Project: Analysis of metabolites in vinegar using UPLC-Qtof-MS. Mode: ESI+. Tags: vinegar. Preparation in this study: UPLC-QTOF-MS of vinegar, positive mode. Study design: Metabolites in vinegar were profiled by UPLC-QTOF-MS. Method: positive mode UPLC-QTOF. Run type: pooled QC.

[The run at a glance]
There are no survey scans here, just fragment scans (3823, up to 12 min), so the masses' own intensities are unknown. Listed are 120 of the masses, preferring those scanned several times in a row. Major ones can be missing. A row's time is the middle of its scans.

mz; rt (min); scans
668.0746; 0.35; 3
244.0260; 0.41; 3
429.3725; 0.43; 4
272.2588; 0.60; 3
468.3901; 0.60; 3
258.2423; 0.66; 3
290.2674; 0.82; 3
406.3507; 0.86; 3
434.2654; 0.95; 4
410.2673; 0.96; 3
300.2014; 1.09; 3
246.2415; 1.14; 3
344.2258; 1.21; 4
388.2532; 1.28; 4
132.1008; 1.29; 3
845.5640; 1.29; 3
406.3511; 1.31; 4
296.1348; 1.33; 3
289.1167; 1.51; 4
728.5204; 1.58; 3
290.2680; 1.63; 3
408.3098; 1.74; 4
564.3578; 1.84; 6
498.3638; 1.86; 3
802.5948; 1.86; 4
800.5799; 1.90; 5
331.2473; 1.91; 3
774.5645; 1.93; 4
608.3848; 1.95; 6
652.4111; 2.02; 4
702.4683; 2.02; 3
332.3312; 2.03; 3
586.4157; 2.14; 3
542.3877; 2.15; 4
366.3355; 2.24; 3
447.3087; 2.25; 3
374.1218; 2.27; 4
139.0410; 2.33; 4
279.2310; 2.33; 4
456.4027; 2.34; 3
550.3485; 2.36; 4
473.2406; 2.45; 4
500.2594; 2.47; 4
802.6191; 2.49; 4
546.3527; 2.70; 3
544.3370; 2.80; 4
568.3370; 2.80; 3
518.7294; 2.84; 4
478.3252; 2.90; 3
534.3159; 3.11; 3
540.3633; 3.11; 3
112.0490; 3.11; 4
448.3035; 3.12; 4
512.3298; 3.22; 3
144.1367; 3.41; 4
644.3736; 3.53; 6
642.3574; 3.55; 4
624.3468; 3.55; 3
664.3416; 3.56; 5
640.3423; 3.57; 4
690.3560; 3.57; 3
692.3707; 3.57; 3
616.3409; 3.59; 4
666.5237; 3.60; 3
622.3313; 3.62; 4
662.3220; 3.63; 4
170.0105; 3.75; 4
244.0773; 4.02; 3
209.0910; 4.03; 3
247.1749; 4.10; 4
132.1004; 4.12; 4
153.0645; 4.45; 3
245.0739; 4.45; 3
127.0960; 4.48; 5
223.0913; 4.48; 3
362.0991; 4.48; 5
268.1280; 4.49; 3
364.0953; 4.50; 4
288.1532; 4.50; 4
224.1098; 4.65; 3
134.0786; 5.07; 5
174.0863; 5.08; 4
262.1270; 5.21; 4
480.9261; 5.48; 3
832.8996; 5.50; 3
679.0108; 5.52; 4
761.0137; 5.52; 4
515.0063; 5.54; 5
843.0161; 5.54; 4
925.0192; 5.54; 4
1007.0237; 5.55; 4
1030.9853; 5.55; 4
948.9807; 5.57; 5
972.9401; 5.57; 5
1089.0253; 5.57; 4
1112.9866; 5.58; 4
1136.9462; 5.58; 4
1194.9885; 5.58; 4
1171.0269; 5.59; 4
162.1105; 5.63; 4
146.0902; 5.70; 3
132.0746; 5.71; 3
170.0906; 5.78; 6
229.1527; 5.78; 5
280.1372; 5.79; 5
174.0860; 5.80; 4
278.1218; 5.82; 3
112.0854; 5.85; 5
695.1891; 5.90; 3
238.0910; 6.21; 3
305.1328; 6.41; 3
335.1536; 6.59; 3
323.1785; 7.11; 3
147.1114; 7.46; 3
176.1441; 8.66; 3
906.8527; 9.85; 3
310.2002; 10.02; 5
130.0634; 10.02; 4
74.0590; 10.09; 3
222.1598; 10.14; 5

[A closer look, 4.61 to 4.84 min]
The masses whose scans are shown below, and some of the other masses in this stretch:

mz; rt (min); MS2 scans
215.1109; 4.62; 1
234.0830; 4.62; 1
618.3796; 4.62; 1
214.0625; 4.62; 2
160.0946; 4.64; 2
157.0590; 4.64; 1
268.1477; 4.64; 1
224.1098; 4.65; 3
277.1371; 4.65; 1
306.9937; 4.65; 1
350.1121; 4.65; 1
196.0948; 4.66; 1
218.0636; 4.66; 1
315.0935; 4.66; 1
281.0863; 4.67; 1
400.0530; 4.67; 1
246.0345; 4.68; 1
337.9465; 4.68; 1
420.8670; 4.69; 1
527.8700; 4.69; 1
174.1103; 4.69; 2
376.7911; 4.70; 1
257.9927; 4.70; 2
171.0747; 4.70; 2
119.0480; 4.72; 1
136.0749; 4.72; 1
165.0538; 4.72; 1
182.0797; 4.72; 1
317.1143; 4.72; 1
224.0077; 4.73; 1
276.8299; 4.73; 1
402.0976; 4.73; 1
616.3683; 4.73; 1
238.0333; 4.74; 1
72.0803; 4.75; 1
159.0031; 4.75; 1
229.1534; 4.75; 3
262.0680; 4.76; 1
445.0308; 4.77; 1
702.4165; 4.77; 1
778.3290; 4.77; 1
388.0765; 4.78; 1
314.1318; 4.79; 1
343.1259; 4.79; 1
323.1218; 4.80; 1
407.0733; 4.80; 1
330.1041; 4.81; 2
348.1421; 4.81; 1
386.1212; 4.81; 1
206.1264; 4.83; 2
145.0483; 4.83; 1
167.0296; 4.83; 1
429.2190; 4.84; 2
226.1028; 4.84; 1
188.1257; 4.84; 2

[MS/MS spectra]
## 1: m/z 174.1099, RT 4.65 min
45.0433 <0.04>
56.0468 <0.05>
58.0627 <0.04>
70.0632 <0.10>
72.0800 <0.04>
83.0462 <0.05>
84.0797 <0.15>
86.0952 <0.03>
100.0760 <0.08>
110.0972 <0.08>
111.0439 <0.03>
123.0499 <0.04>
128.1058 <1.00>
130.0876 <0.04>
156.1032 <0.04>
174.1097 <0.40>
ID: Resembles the [M+H]+ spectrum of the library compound (CC(C)C(NC(C)C(O)O)C(=O)O, m/z 192.1230); the precursor differs by -H2O. That gives C8H16NO3+. Reads as water lost: an anhydro form, or an in-source dehydration ion of the same compound. The scaffold is a hypothesis.
Peaks: m/z 72.0800 C4H10N+ (loss of C4H6O3); m/z 84.0797 C5H10N+ (loss of C3H6O3); m/z 110.0972 C7H12N+ (loss of CH2O2 + H2O); m/z 128.1058 C7H14NO+ (loss of CH2O2); m/z 174.1097 C8H16NO3+ precursor

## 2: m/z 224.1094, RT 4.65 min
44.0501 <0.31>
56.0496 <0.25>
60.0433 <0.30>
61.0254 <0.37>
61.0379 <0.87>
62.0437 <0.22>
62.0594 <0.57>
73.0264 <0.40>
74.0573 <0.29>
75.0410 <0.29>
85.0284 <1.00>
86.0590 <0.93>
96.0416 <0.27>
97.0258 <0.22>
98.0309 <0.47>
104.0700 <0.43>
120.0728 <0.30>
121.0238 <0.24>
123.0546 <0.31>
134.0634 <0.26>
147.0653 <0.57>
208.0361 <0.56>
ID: Ion formula C8H18NO6+; adduct and structure open. A better scan would help confirm this.

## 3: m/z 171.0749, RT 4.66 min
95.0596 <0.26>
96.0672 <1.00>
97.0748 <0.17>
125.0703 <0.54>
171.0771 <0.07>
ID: Ion formula C7H11N2O3+; adduct and structure open. Likely class: Azoles.
Peaks: m/z 95.0596 C5H7N2+ (loss of C2H4O3); m/z 97.0748 C5H9N2+ (loss of C2H2O3); m/z 125.0703 C6H9N2O+ (loss of CH2O2); m/z 171.0771 C7H11N2O3+ precursor

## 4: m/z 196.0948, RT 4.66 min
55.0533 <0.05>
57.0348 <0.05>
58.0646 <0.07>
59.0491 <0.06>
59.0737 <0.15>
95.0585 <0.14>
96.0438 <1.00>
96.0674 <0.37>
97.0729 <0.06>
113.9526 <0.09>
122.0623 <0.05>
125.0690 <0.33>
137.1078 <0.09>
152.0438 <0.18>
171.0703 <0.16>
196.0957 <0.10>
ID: Ion C8H15NNaO3+, likely [M+Na]+ of C8H15NO3; structure open. Another ion of the same compound would help confirm this.
Peaks: m/z 55.0533 C4H7+ (loss of C4H8NNaO3); m/z 57.0348 C3H5O+ (loss of C5H10NNaO2); m/z 58.0646 C3H8N+ (loss of C5H7NaO3); m/z 59.0491 C3H7O+ (loss of C5H8NNaO2); m/z 96.0438 C5H6NO+

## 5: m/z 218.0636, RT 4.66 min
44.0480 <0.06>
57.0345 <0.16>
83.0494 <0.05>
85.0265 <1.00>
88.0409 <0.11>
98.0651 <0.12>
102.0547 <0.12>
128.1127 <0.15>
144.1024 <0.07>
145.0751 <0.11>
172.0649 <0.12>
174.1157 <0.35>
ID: Small ions: 102.0547 C4H8NO2+, 57.0345 C3H5O+, 44.0480 C2H6N+. No formula scored well. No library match.

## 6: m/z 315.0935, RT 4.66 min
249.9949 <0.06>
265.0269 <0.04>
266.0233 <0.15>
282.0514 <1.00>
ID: Tentative formulas, best first: C16H15N2O5+ 0.09. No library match.

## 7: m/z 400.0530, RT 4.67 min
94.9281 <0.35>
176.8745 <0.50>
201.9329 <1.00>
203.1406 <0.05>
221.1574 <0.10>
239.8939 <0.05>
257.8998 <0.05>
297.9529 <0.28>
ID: Ion formula C15H20ClKNO7+; adduct and structure open. Another ion of the same compound would help confirm this. Much of the strong signal is not assigned to this ion.

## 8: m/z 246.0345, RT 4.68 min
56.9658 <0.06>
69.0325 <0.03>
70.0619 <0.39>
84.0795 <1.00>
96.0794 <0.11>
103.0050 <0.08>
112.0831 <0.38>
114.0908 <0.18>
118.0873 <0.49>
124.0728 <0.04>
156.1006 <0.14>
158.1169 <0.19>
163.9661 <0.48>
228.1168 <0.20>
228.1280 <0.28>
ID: No formula scored well. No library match.

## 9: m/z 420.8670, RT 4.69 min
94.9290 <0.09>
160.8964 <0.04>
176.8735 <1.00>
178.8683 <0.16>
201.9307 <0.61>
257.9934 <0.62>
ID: Likely inorganic or metal-containing ion.

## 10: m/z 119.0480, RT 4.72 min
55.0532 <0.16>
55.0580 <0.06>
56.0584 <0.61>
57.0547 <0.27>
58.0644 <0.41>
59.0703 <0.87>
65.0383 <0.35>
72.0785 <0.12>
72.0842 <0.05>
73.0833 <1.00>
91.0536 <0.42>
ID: Ion formula C8H7O+; adduct and structure open. Another ion of the same compound would help confirm this. Much of the strong signal is not assigned to this ion.

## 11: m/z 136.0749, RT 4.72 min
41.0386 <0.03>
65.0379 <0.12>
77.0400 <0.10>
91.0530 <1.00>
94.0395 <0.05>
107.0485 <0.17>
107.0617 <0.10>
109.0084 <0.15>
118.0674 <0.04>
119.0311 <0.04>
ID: Ion formula C8H10NO+; adduct and structure open. May be an in-source fragment.
Peaks: m/z 65.0379 C5H5+ (loss of C3H5NO); m/z 77.0400 C6H5+ (loss of C2H5NO); m/z 91.0530 C7H7+ (loss of CH3NO); m/z 107.0485 C7H7O+ (loss of CH3N)

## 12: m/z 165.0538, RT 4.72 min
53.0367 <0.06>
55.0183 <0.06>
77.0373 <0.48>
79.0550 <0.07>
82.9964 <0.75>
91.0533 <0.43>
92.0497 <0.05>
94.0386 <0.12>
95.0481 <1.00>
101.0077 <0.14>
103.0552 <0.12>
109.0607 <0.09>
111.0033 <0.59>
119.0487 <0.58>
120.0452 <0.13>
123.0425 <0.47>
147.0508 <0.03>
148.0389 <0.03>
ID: Ion formula C9H9O3+; adduct and structure open.
Peaks: m/z 53.0367 C4H5+ (loss of C5H4O3); m/z 55.0183 C3H3O+ (loss of C6H6O2); m/z 77.0373 C6H5+ (loss of C3H4O3); m/z 79.0550 C6H7+ (loss of C3H2O3); m/z 91.0533 C7H7+ (loss of C2H2O3); m/z 95.0481 C6H7O+ (loss of C3H2O2); m/z 103.0552 C8H7+ (loss of CH2O3); m/z 119.0487 C8H7O+ (loss of CH2O2); m/z 123.0425 C7H7O2+ (loss of C2H2O)

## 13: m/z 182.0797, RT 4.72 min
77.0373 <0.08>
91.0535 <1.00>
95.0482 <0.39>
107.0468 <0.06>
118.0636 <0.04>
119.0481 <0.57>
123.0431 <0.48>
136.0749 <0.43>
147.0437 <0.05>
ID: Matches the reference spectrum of Tyrosine. Formula C9H11NO3, ion [M+H]+, structure NC(Cc1ccc(O)cc1)C(=O)O.
Peaks: m/z 77.0373 C6H5+ phenyl; m/z 91.0535 C7H7+ benzyl/tropylium; m/z 95.0482 C6H7O+ (*c1ccc(O)cc1); m/z 107.0468 C7H7O+ hydroxybenzyl; m/z 119.0481 C8H7O+ (loss of CH5NO2); m/z 123.0431 C7H7O2+ (loss of C2H5NO); m/z 136.0749 C8H10NO+ tyrosine immonium

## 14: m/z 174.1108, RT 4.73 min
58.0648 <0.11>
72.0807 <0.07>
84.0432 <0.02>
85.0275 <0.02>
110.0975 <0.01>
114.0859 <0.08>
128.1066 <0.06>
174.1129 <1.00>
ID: Ion C8H16NO3+, likely [M+H]+ of C8H15NO3; structure open.
Peaks: m/z 58.0648 C3H8N+ (loss of C5H8O3); m/z 72.0807 C4H10N+ (loss of C4H6O3); m/z 84.0432 C4H6NO+ (loss of C4H10O2); m/z 85.0275 C4H5O2+ (loss of C4H11NO); m/z 110.0975 C7H12N+ (loss of CH2O2 + H2O); m/z 128.1066 C7H14NO+ (loss of CH2O2); m/z 174.1129 C8H16NO3+ precursor
Candidates, with the chance of each: 10% 4-ethylmorpholine acetate, CCN1CCOC(OC(C)=O)C1 as [M+H]+; 8% (4,4-dimethylmorpholin-4-ium-2-yl) acetate, CC(=O)OC1C[N+](C)(C)CCO1 as [M]+; 3% CC(O)CC(C(=O)C=O)N(C)C as [M+H]+ (in silico); 79% other

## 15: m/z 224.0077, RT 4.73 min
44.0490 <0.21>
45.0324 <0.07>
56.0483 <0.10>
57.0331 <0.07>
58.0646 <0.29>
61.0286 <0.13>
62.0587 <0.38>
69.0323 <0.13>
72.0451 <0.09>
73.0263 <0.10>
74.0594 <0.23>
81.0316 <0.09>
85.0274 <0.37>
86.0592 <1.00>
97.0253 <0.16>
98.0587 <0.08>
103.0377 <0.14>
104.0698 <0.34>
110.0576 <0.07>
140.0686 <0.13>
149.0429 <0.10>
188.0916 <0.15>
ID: Small ions: 72.0451 C3H6NO+, 61.0286 C2H5O2+, 45.0324 C2H5O+, 44.0490 C2H6N+. No formula scored well. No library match.

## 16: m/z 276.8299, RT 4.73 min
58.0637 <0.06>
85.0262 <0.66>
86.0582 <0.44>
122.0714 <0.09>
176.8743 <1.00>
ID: Small ions: 58.0637 C3H8N+. No formula scored well. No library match.

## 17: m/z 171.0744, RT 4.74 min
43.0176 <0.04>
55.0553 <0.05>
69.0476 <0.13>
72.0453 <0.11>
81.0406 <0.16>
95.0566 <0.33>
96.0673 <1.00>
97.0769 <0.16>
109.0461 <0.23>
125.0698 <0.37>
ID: [M+H]+ of C7H10N2O3; best candidate, uncertain: 1-methyl-5-imidazolelactic acid, Cn1cncc1CC(O)C(=O)O.
Peaks: m/z 43.0176 C2H3O+ (loss of C5H8N2O2); m/z 55.0553 C4H7+ (loss of C3H4N2O3); m/z 72.0453 C3H6NO+ (loss of C4H5NO2); m/z 97.0769 C5H9N2+ (loss of C2H2O3); m/z 125.0698 C6H9N2O+ (loss of CH2O2)
Candidates for C7H10N2O3 [M+H]+, with the chance of each: 62% 1-methyl-5-imidazolelactic acid, Cn1cncc1CC(O)C(=O)O; 7% 2-hydroxy-3-(1-methylimidazol-4-yl)propanoic acid, Cn1cnc(CC(O)C(=O)O)c1; 31% other

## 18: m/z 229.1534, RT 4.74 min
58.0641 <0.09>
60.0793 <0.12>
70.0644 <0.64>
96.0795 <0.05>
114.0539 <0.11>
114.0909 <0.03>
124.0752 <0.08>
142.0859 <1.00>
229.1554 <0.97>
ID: [M]+ of C11H21N2O3; a weak lead is Tmap, CC(C(=O)N1CCCC1C(=O)[O-])[N+](C)(C)C or something close to it.
Peaks: m/z 58.0641 C3H8N+ (loss of C8H13NO3); m/z 60.0793 C3H10N+ (loss of C8H11NO3); m/z 70.0644 C4H8N+ (loss of C7H13NO3); m/z 96.0795 C6H10N+ (loss of C5H11NO3); m/z 114.0539 C5H8NO2+ (loss of C6H13NO); m/z 124.0752 C7H10NO+ (loss of C4H11NO2); m/z 142.0859 C7H12NO2+ (loss of C4H9NO); m/z 229.1554 C11H21N2O3+ precursor
Candidates for C11H20N2O3 [M]+, with the chance of each: 41% Tmap, CC(C(=O)N1CCCC1C(=O)[O-])[N+](C)(C)C; 59% other

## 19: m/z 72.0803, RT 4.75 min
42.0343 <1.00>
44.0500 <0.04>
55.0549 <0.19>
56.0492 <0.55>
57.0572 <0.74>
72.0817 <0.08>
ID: Ion C4H10N+, likely [M+H]+ of C4H9N; structure open.
Peaks: m/z 42.0343 C2H4N+ (loss of C2H6); m/z 55.0549 C4H7+ (loss of NH3); m/z 56.0492 C3H6N+ (loss of CH4); m/z 72.0817 C4H10N+ precursor

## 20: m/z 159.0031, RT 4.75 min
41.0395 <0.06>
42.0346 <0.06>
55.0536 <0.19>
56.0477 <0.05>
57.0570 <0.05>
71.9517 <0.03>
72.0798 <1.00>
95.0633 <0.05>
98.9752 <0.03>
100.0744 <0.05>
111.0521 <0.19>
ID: No formula scored well. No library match.

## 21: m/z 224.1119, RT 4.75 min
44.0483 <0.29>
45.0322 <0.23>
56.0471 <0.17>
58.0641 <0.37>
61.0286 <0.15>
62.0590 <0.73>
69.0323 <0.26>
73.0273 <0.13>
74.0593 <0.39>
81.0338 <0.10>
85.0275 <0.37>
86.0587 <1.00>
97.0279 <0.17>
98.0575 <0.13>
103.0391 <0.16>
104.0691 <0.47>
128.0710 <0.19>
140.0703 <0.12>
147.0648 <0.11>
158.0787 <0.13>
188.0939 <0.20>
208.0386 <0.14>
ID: Ion C8H18NO6+, likely [M+H]+ of C8H17NO6; structure open.
Peaks: m/z 44.0483 C2H6N+ (loss of C6H12O6); m/z 45.0322 C2H5O+ (loss of C6H13NO5); m/z 58.0641 C3H8N+ (loss of C5H10O6); m/z 61.0286 C2H5O2+ (loss of C6H13NO4); m/z 62.0590 C2H8NO+ (loss of C6H10O5); m/z 69.0323 C4H5O+; m/z 73.0273 C3H5O2+ (loss of C5H13NO4); m/z 74.0593 C3H8NO+ (loss of C5H10O5); m/z 81.0338 C5H5O+; m/z 85.0275 C4H5O2+; m/z 86.0587 C4H8NO+ (loss of C4H10O5); m/z 97.0279 C5H5O2+; m/z 103.0391 C4H7O3+ (loss of C4H11NO3); m/z 104.0691 C4H10NO2+ (loss of C4H8O4); m/z 128.0710 C6H10NO2+; m/z 140.0703 C7H10NO2+; m/z 147.0648 C6H11O4+ (loss of C2H7NO2); m/z 158.0787 C7H12NO3+
Candidates for C8H17NO6 [M+H]+, with the chance of each: 12% 3-(2-hydroxyethylamino)-6-(hydroxymethyl)oxane-2,4,5-triol, OCCNC1C(O)OC(CO)C(O)C1O; 11% 2-(2-hydroxyethylamino)-6-(hydroxymethyl)oxane-3,4,5-triol, OCCNC1OC(CO)C(O)C(O)C1O; 7% O=CC(NCCO)C(O)C(O)C(O)CO (in silico); 5% 2-aminoethyl beta-glucoside, NCCOC1OC(CO)C(O)C(O)C1O; 3% 3-(2-aminoethoxy)-6-(hydroxymethyl)oxane-2,4,5-triol, NCCOC1C(O)OC(CO)C(O)C1O; 62% other

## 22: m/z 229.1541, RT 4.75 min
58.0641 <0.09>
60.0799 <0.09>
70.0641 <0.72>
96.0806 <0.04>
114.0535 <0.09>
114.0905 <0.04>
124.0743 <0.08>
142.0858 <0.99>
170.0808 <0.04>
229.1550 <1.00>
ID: Ion C11H21N2O3+, likely [M+H]+ of C11H20N2O3; structure open.
Peaks: m/z 58.0641 C3H8N+ (loss of C8H13NO3); m/z 60.0799 C3H10N+ (loss of C8H11NO3); m/z 70.0641 C4H8N+ (loss of C7H13NO3); m/z 114.0535 C5H8NO2+ (loss of C6H13NO); m/z 124.0743 C7H10NO+ (loss of C4H11NO2); m/z 142.0858 C7H12NO2+ (loss of C4H9NO); m/z 170.0808 C8H12NO3+ (loss of C3H9N); m/z 229.1550 C11H21N2O3+ precursor

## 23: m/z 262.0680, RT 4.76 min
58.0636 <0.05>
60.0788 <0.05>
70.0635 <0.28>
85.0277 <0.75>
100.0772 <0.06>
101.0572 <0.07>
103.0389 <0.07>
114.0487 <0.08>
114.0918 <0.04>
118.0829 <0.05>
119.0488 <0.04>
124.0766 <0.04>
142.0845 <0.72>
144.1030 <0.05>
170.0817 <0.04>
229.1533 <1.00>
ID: Ion C8H17KNO6+, likely [M+K]+ of C8H17NO6; structure open. Another ion of the same compound would help confirm this.
Peaks: m/z 58.0636 C3H8N+; m/z 60.0788 C3H10N+; m/z 70.0635 C4H8N+ (loss of C4H9KO6); m/z 85.0277 C4H5O2+; m/z 101.0572 C5H9O2+ (loss of C3H8KNO4); m/z 103.0389 C4H7O3+ (loss of C4H10KNO3); m/z 114.0918 C6H12NO+ (loss of C2H5KO5); m/z 119.0488 C8H7O+; m/z 142.0845 C7H12NO2+; m/z 170.0817 C8H12NO3+

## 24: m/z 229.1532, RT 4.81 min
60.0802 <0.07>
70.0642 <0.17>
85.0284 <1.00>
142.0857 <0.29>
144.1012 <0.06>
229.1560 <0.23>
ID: Ion formula C11H21N2O3+; adduct and structure open.
Peaks: m/z 60.0802 C3H10N+ (loss of C8H11NO3); m/z 70.0642 C4H8N+ (loss of C7H13NO3); m/z 85.0284 C4H5O2+ (loss of C7H16N2O); m/z 142.0857 C7H12NO2+ (loss of C4H9NO); m/z 144.1012 C7H14NO2+ (loss of C4H7NO)

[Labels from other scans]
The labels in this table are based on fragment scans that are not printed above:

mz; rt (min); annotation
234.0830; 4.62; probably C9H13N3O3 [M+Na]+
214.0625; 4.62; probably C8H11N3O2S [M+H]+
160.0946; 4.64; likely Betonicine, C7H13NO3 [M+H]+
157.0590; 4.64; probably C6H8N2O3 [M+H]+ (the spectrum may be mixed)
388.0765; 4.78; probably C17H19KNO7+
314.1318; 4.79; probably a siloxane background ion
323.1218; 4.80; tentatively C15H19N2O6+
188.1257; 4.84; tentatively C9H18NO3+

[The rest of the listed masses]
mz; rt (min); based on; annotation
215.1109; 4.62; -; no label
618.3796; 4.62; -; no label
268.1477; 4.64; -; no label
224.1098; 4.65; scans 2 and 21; probably C8H17NO6 [M+H]+
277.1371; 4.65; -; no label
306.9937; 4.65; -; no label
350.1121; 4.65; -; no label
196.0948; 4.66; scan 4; probably C8H15NO3 [M+Na]+
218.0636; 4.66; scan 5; no label
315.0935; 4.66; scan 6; no label
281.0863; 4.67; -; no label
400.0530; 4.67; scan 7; probably C15H20ClKNO7+ (the spectrum may be mixed)
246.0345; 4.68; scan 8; no label
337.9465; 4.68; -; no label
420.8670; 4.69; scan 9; probably an inorganic or metal-containing ion
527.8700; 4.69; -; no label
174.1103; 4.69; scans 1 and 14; probably C8H15NO3 [M+H]+
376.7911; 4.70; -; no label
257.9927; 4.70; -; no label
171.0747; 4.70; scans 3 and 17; tentatively 1-methyl-5-imidazolelactic acid, C7H10N2O3 [M+H]+
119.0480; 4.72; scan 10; probably C8H7O+ (the spectrum may be mixed)
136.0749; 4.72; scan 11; C8H10NO+
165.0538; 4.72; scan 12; C9H9O3+
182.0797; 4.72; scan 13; putatively Tyrosine, C9H11NO3 [M+H]+
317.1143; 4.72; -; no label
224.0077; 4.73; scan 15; no label
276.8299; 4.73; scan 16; no label
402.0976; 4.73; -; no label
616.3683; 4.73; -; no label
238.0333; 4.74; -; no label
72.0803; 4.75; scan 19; probably C4H9N [M+H]+
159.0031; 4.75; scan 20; no label
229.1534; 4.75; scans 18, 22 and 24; tentatively Tmap or an isomer, C11H21N2O3 [M]+
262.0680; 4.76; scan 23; probably C8H17NO6 [M+K]+
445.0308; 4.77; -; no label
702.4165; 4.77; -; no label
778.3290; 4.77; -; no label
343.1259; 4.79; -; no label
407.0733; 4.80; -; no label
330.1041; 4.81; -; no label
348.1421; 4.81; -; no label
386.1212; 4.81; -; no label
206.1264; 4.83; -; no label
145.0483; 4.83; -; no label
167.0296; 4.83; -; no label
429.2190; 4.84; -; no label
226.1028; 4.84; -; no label